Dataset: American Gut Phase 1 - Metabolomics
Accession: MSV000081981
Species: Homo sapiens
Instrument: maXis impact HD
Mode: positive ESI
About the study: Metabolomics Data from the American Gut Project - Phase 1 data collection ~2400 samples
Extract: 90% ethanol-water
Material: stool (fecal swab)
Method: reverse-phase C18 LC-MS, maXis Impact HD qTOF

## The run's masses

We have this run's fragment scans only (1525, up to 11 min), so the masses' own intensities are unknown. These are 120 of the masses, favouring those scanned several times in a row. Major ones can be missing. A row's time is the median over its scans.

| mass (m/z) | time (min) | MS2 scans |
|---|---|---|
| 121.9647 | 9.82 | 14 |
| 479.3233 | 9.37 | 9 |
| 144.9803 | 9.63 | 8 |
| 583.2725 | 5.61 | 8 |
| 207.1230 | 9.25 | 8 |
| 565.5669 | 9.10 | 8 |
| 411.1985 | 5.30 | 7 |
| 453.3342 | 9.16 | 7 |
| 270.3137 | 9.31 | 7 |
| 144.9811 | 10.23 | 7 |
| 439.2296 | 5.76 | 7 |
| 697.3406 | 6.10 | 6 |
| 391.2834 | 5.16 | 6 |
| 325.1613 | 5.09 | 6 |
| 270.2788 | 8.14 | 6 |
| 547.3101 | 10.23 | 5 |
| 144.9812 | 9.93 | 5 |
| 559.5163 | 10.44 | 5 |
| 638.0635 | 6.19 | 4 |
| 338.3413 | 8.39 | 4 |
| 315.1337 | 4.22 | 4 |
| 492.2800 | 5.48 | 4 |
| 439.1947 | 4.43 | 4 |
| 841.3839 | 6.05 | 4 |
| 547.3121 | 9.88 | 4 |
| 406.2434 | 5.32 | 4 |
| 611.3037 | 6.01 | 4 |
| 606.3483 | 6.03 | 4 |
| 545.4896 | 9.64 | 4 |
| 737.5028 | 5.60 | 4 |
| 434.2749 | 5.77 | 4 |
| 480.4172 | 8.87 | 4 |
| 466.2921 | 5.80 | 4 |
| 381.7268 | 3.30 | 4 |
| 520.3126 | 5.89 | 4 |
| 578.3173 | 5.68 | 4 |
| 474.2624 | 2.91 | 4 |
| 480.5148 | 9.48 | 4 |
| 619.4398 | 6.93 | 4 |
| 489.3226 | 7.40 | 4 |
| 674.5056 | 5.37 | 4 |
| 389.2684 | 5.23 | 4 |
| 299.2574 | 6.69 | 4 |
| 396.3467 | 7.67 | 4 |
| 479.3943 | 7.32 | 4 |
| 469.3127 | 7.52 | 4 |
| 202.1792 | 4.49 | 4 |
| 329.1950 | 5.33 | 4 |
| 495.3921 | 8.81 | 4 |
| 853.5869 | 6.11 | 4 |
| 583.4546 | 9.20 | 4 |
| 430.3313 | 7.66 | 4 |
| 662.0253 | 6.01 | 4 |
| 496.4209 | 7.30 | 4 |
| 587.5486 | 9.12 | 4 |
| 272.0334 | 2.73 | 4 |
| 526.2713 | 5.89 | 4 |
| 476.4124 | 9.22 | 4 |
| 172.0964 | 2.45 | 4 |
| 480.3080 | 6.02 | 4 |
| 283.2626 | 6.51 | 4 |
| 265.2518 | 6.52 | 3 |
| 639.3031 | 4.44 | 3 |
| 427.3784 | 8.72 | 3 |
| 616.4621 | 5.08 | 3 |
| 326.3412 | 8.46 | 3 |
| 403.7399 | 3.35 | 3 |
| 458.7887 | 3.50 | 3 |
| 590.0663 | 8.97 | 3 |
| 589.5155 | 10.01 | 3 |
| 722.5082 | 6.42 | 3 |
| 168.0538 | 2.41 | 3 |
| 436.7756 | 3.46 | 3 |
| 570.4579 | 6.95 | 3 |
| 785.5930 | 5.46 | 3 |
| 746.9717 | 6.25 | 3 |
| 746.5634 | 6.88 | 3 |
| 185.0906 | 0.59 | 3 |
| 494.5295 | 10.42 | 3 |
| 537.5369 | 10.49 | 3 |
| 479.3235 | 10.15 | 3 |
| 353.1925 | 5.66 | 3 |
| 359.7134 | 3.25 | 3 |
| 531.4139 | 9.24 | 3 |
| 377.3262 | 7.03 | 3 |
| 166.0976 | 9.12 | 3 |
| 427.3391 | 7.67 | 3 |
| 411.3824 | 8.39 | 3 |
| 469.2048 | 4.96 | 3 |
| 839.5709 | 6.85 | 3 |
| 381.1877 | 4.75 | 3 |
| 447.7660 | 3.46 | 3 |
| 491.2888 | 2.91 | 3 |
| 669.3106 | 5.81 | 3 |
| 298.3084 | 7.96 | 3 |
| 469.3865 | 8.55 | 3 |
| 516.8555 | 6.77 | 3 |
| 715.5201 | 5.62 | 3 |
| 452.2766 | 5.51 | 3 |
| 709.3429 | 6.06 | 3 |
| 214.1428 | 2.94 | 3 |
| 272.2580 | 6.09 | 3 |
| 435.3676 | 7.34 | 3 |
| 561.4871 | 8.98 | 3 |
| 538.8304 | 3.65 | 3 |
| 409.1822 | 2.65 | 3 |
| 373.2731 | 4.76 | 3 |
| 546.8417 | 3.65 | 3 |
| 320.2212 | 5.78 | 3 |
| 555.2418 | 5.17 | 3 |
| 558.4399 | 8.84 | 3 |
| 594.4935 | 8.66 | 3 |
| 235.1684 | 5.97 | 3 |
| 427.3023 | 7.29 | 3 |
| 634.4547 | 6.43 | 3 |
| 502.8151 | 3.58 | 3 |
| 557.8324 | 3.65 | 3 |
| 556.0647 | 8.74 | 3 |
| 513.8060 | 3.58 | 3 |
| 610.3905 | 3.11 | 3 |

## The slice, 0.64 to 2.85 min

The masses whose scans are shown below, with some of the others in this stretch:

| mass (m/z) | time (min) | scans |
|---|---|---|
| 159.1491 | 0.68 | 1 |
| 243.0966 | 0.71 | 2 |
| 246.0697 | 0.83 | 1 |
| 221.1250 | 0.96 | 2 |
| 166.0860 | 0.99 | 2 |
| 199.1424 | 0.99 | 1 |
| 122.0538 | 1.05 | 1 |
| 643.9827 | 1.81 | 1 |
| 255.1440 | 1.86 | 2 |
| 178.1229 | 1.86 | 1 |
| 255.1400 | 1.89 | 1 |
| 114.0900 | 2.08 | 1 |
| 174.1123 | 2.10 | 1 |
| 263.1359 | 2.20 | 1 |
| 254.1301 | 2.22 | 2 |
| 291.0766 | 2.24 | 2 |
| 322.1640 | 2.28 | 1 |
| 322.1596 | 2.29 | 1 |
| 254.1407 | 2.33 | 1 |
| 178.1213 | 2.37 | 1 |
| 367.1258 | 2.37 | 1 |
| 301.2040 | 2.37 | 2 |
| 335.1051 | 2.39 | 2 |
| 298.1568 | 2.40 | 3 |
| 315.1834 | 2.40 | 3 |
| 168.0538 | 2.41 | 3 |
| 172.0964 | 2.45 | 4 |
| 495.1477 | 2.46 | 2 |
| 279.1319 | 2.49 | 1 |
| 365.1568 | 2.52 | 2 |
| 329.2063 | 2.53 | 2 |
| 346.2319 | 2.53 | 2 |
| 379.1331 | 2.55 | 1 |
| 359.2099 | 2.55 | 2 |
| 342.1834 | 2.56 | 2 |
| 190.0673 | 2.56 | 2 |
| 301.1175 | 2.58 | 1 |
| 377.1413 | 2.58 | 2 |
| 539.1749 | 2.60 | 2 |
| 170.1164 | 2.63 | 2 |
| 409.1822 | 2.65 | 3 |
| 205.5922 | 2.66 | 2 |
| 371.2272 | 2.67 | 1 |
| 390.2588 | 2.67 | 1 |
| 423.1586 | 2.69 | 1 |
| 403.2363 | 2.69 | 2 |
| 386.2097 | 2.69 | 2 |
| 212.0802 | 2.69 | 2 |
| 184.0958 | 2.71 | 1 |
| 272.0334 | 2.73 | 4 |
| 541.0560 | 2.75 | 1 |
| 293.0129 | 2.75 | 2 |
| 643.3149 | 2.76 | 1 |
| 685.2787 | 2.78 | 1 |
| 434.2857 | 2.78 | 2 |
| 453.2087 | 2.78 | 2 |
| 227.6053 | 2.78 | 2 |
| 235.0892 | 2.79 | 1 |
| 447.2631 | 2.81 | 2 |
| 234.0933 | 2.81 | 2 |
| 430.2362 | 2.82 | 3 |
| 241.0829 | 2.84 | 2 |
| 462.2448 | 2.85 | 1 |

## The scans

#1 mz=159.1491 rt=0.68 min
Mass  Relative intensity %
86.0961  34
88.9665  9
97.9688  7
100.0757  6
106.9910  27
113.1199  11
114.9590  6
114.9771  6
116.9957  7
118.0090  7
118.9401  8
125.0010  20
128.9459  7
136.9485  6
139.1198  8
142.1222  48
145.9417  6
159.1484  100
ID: Ion C8H19N2O+, likely [M+H]+ of C8H18N2O; structure open.

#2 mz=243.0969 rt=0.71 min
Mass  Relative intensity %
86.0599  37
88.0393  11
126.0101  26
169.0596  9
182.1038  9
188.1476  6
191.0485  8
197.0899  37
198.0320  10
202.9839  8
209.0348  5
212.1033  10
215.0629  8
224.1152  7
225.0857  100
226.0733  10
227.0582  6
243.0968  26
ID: Best ion formula, uncertain: C10H15N2O5+. (p = 0.89).
Peak assignments:
  86.0599 C4H8NO+
  88.0393 C3H6NO2+
  169.0596 C7H9N2O3+ loss of C3H6O2
  197.0899 C9H13N2O3+ loss of CH2O2
  225.0857 C10H13N2O4+ loss of H2O
  243.0968 C10H15N2O5+ (precursor)

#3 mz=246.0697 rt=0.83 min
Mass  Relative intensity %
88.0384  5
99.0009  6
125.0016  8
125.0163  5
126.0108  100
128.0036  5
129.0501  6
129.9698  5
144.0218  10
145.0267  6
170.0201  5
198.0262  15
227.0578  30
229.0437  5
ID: Best ion formula, uncertain: C12H12N3OS+. Another ion of the same compound would help confirm this. (p = 0.60).
Peak assignments:
  99.0009 C3H3N2S+
  125.0163 C5H5N2S+
  126.0108 C4H4N3S+
  144.0218 C4H6N3OS+

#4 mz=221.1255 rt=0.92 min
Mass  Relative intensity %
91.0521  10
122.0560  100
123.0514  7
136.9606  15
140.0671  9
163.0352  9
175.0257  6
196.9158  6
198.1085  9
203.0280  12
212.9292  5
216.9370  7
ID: The ion is C10H18N2NaO2+. A better scan would help confirm this. (p = 0.96).
Peak assignments:
  122.0560 C5H9NNaO+ loss of C5H9NO
  123.0514 C4H8N2NaO+ loss of C6H10O
  140.0671 C5H11NNaO2+ loss of C5H7N

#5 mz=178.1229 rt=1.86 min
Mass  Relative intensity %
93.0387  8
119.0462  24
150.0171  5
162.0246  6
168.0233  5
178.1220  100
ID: Best ion formula, uncertain: C11H16NO+.

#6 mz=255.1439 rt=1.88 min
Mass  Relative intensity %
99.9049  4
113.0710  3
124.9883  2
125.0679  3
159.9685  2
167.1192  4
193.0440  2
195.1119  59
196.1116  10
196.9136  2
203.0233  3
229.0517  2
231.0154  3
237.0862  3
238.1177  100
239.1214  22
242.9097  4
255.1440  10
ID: Ranked ion formulas (unconfirmed): C11H19N4O3+ 0.91. If right, neutral C11H18N4O3, [M+H]+. Under C11H19N4O3+: peaks explained: 238.1177 C11H16N3O3+, 195.1119 C10H15N2O2+.

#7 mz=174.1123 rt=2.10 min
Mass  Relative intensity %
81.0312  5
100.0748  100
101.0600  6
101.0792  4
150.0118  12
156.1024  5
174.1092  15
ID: Ion C8H16NO3+, likely [M+H]+ of C8H15NO3; structure open. A better scan would help confirm this. (p = 0.82).
Peak assignments:
  100.0748 C5H10NO+ loss of C3H6O2
  101.0600 C5H9O2+ loss of C3H7NO

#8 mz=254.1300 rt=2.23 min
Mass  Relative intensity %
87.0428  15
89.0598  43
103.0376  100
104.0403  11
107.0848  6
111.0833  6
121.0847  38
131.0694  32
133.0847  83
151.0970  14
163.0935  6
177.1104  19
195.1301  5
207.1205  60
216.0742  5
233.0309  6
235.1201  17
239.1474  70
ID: Small ions: 107.0848 C8H11+.

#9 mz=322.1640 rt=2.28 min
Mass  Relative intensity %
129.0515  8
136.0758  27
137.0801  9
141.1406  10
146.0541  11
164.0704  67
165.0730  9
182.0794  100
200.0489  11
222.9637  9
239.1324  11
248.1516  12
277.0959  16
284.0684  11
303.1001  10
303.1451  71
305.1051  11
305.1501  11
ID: Best ion formula, uncertain: C17H24NO5+. (p = 0.57).
Peak assignments:
  136.0758 C8H10NO+
  164.0704 C9H10NO2+
  182.0794 C9H12NO3+
  303.1451 C17H21NO4+•
Possible structures for C17H23NO5 [M+H]+ (probability):
  [2-butanoyloxy-4-[2-(methylamino)acetyl]phenyl] butanoate, CCCC(=O)Oc1ccc(C(=O)CNC)cc1OC(=O)CCC 6%
  CC(C)(C)OC(=O)NCC(=O)c1ccc2c(c1)COC(C)(C)O2 6%
  CNCC(=O)c1ccc(OC(=O)C(C)C)c(OC(=O)C(C)C)c1 (in silico) 5%
  none of these 83%

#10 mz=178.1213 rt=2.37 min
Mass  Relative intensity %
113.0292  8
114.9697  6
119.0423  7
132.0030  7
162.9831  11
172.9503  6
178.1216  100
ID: Best ion formula, uncertain: C11H16NO+. A better scan would help confirm this.

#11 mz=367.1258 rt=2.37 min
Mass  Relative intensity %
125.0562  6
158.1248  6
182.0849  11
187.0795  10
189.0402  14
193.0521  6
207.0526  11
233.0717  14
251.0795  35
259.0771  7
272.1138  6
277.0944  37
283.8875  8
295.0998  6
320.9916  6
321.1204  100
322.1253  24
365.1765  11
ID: Ranked ion formulas (unconfirmed): C18H18F3N2O3+ 0.43.

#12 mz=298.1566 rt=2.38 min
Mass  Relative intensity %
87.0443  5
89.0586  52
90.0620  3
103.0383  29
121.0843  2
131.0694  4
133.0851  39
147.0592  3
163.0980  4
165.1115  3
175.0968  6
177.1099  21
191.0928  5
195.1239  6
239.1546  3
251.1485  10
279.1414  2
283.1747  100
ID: Small ions: 89.0586 C4H9O2+. Often a marker: 89.0586 (polyethylene glycol unit); isomers are possible.

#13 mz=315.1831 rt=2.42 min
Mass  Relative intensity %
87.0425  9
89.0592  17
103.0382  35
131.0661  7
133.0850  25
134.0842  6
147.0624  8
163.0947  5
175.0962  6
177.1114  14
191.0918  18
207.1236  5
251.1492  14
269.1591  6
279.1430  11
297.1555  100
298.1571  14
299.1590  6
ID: Probably not a sample metabolite as such: magnesium adduct ion, MgC15H31O3S+. (p = 0.50)

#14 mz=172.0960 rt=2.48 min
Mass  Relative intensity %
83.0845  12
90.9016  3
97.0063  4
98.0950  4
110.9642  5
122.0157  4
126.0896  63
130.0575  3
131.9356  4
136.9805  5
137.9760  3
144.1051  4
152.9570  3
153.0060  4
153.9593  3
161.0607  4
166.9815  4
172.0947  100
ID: Ion C8H14NO3+, likely [M+H]+ of C8H13NO3; structure open. A better scan would help confirm this. (p = 0.85).
Peak assignments:
  83.0845 C6H11+ loss of C2H3NO3
  98.0950 C6H12N+ loss of C2H2O3
  126.0896 C7H12NO+ loss of CH2O2
  172.0947 C8H14NO3+ (precursor)

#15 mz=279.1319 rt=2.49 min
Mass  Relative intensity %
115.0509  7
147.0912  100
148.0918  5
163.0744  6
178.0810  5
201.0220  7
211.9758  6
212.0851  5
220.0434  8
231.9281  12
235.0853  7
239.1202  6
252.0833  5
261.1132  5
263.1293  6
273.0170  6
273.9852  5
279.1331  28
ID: [M+H]+ of C14H18N2O4; best candidate, uncertain: alpha-ribazole, Cc1cc2ncn(C3OC(CO)C(O)C3O)c2cc1C. A better scan would help confirm this. (p = 0.64).
Peak assignments:
  147.0912 C9H11N2+
  163.0744 C10H11O2+
  279.1331 C14H19N2O4+ (precursor)
Possible structures for C14H18N2O4 [M+H]+ (probability):
  alpha-ribazole, Cc1cc2ncn(C3OC(CO)C(O)C3O)c2cc1C 64%
  none of these 36%

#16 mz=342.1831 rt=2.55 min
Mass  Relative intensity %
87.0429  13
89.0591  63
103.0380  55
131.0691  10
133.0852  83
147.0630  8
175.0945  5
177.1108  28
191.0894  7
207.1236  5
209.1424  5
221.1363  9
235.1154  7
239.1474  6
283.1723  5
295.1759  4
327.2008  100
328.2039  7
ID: Probably not a sample metabolite as such: magnesium adduct ion, MgC18H28N3S+. (p = 0.64)

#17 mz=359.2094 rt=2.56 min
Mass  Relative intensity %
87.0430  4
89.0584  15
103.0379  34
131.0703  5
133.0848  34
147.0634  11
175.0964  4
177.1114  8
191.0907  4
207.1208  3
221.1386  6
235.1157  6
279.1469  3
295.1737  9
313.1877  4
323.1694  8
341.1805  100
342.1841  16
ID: Probably not a sample metabolite as such: magnesium adduct ion, MgC17H35O4S+. (p = 0.81)

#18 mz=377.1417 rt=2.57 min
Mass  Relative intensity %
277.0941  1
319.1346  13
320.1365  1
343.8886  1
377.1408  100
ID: Best ion formula, uncertain: C14H26NaO10+. (p = 0.87). Likely class: Carboxylic acids and derivatives.
Peak assignments:
  319.1346 C12H24NaO8+ loss of C2H2O2
  377.1408 C14H26NaO10+ (precursor)

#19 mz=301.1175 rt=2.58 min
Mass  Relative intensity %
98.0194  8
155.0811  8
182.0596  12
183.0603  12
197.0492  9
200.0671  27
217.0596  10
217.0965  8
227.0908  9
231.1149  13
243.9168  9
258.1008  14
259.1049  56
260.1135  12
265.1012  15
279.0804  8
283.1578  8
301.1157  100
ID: Best ion formula, uncertain: C16H17N2O4+. A better scan would help confirm this.

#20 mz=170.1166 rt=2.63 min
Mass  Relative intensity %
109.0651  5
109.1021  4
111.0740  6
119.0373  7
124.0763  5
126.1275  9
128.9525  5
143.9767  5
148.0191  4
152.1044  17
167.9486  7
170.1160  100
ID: The ion is C9H16NO2+. A better scan would help confirm this.

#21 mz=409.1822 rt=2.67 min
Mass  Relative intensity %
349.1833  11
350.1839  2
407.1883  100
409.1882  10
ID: Best ion formula, uncertain: C16H34KO9+. Another ion of the same compound would help confirm this. Some main peaks are unassigned, so the spectrum may be mixed.

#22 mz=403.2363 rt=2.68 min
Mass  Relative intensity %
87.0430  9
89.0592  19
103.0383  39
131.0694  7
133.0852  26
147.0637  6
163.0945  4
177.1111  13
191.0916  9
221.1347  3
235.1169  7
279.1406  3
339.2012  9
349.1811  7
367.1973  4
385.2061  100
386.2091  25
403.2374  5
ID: Probably not a sample metabolite as such: magnesium adduct ion, MgC14H36N4O6Na+. (p = 0.73)

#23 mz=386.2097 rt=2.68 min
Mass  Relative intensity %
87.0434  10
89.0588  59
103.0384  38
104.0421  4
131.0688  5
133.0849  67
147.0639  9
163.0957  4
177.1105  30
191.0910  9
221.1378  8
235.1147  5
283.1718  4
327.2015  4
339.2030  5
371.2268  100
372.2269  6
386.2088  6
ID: Probably not a sample metabolite as such: magnesium adduct ion, MgC13H34N2O9+. (p = 0.74)

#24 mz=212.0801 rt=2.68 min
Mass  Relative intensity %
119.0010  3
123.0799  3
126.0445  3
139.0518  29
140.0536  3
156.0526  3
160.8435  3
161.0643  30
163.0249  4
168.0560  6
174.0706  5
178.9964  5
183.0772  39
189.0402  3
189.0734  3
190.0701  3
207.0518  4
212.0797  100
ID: Unassigned.

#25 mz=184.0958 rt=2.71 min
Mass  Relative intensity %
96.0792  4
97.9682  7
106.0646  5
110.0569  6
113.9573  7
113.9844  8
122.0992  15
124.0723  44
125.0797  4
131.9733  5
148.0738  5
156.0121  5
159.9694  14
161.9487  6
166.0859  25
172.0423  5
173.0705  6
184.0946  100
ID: The ion is C9H14NO3+. A better scan would help confirm this.

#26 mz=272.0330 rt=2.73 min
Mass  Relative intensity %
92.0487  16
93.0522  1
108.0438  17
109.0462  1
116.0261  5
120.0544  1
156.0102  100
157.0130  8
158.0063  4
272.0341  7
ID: Ranked ion formulas (unconfirmed): C9H10N3O5S+ 0.82. If right, neutral C9H9N3O5S, [M+H]+. Under C9H10N3O5S+: fragment formulas: 156.0102 C6H6NO2S+, 116.0261 C3H6N3S+, 108.0438 C6H6NO+, 92.0487 C6H6N+.

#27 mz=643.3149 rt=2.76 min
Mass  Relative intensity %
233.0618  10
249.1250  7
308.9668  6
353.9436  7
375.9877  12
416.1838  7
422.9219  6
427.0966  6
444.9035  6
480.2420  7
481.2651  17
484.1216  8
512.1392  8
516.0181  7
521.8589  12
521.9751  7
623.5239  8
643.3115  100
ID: Best ion formula, uncertain: C26H52NaO16+. A better scan would help confirm this.

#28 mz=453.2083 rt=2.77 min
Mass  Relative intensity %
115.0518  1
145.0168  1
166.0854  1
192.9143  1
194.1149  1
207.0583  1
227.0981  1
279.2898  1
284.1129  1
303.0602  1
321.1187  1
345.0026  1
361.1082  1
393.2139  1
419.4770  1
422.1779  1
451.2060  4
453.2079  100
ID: Best ion formula, uncertain: C24H31F2O6+. A better scan would help confirm this.

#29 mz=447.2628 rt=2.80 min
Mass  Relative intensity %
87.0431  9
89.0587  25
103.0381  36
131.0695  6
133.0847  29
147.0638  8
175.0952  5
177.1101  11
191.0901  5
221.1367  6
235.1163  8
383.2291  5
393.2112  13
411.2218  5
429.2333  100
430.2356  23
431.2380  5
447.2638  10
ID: Small ions: 103.0381 C4H7O3+, 89.0587 C4H9O2+, 87.0431 C4H7O2+. Often a marker: 89.0587 (polyethylene glycol unit); isomers are possible.

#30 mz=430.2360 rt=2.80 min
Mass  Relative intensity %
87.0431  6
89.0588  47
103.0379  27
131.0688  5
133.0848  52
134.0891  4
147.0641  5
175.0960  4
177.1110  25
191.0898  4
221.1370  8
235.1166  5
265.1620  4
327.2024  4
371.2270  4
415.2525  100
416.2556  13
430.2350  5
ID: Small ions: 103.0379 C4H7O3+, 89.0588 C4H9O2+, 87.0431 C4H7O2+. Often a marker: 89.0588 (polyethylene glycol unit); isomers are possible.

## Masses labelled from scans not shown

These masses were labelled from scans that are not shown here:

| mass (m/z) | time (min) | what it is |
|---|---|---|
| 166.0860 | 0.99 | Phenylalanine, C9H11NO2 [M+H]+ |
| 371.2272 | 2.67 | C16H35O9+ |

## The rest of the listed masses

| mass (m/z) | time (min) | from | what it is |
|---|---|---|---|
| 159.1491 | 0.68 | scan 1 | probably C8H18N2O [M+H]+ |
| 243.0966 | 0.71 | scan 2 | tentatively C10H15N2O5+ |
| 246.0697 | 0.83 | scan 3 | tentatively C12H12N3OS+ |
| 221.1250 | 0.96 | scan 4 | probably C10H18N2NaO2+ |
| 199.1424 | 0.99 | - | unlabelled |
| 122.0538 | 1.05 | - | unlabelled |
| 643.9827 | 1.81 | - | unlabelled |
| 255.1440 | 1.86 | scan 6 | unlabelled |
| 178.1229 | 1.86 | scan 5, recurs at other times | tentatively C11H16NO+ (perhaps background, or a peak's tail) |
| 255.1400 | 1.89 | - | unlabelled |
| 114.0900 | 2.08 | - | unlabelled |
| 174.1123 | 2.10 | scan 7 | probably C8H15NO3 [M+H]+ |
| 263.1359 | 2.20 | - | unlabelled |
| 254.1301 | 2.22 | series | likely a PEG-type polymer or detergent, in a series 44.026 Da apart in neutral mass |
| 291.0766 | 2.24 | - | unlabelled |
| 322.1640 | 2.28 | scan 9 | tentatively C17H24NO5+ |
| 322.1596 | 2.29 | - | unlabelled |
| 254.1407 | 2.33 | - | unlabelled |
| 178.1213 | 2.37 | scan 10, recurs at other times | tentatively C11H16NO+ (perhaps background, or a peak's tail) |
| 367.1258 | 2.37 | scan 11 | unlabelled |
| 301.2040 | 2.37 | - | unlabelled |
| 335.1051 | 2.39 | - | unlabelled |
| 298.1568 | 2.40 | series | likely a PEG-type polymer or detergent, in a series 44.026 Da apart in neutral mass |
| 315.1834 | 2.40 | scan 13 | probably a magnesium adduct ion, in a PEG-type series, so probably a contaminant |
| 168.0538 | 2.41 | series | likely a PEG-type polymer or detergent, in a series 44.026 Da apart in neutral mass |
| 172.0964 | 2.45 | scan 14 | probably C8H13NO3 [M+H]+ |
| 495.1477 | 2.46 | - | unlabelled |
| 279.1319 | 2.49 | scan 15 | tentatively alpha-ribazole, C14H18N2O4 [M+H]+ |
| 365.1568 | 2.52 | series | likely a PEG-type polymer or detergent, in a series 44.026 Da apart in neutral mass |
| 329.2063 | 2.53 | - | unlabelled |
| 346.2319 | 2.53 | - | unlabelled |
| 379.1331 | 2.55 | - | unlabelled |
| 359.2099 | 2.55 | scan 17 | probably a magnesium adduct ion, in a PEG-type series, so probably a contaminant |
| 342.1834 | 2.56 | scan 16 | probably a magnesium adduct ion, in a PEG-type series, so probably a contaminant |
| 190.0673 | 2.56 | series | likely a PEG-type polymer or detergent, in a series 44.026 Da apart in neutral mass |
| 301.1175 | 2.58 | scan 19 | tentatively C16H17N2O4+ |
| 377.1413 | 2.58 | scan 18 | tentatively C14H26NaO10+ |
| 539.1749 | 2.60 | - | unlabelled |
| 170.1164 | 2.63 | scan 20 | probably C9H16NO2+ |
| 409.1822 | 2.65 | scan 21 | tentatively C16H34KO9+ (the spectrum may be mixed), in a PEG-type series, so probably a contaminant |
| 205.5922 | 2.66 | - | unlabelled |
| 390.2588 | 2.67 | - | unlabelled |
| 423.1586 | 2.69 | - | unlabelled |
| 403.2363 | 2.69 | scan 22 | probably a magnesium adduct ion, in a PEG-type series, so probably a contaminant |
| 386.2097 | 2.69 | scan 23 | probably a magnesium adduct ion, in a PEG-type series, so probably a contaminant |
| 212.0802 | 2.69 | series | likely a PEG-type polymer or detergent, in a series 44.026 Da apart in neutral mass |
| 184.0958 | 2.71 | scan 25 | probably C9H14NO3+ |
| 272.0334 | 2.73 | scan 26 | unlabelled |
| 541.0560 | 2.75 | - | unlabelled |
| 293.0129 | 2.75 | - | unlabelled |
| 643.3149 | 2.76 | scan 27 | tentatively C26H52NaO16+ |
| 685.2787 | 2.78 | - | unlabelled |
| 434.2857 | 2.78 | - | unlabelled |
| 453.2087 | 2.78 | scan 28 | tentatively C24H31F2O6+, in a PEG-type series, so probably a contaminant |
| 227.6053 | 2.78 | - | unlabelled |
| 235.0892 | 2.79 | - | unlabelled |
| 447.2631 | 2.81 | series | likely a PEG-type polymer or detergent, in a series 44.026 Da apart in neutral mass |
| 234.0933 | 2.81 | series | likely a PEG-type polymer or detergent, in a series 44.026 Da apart in neutral mass |
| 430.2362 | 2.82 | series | likely a PEG-type polymer or detergent, in a series 44.026 Da apart in neutral mass |
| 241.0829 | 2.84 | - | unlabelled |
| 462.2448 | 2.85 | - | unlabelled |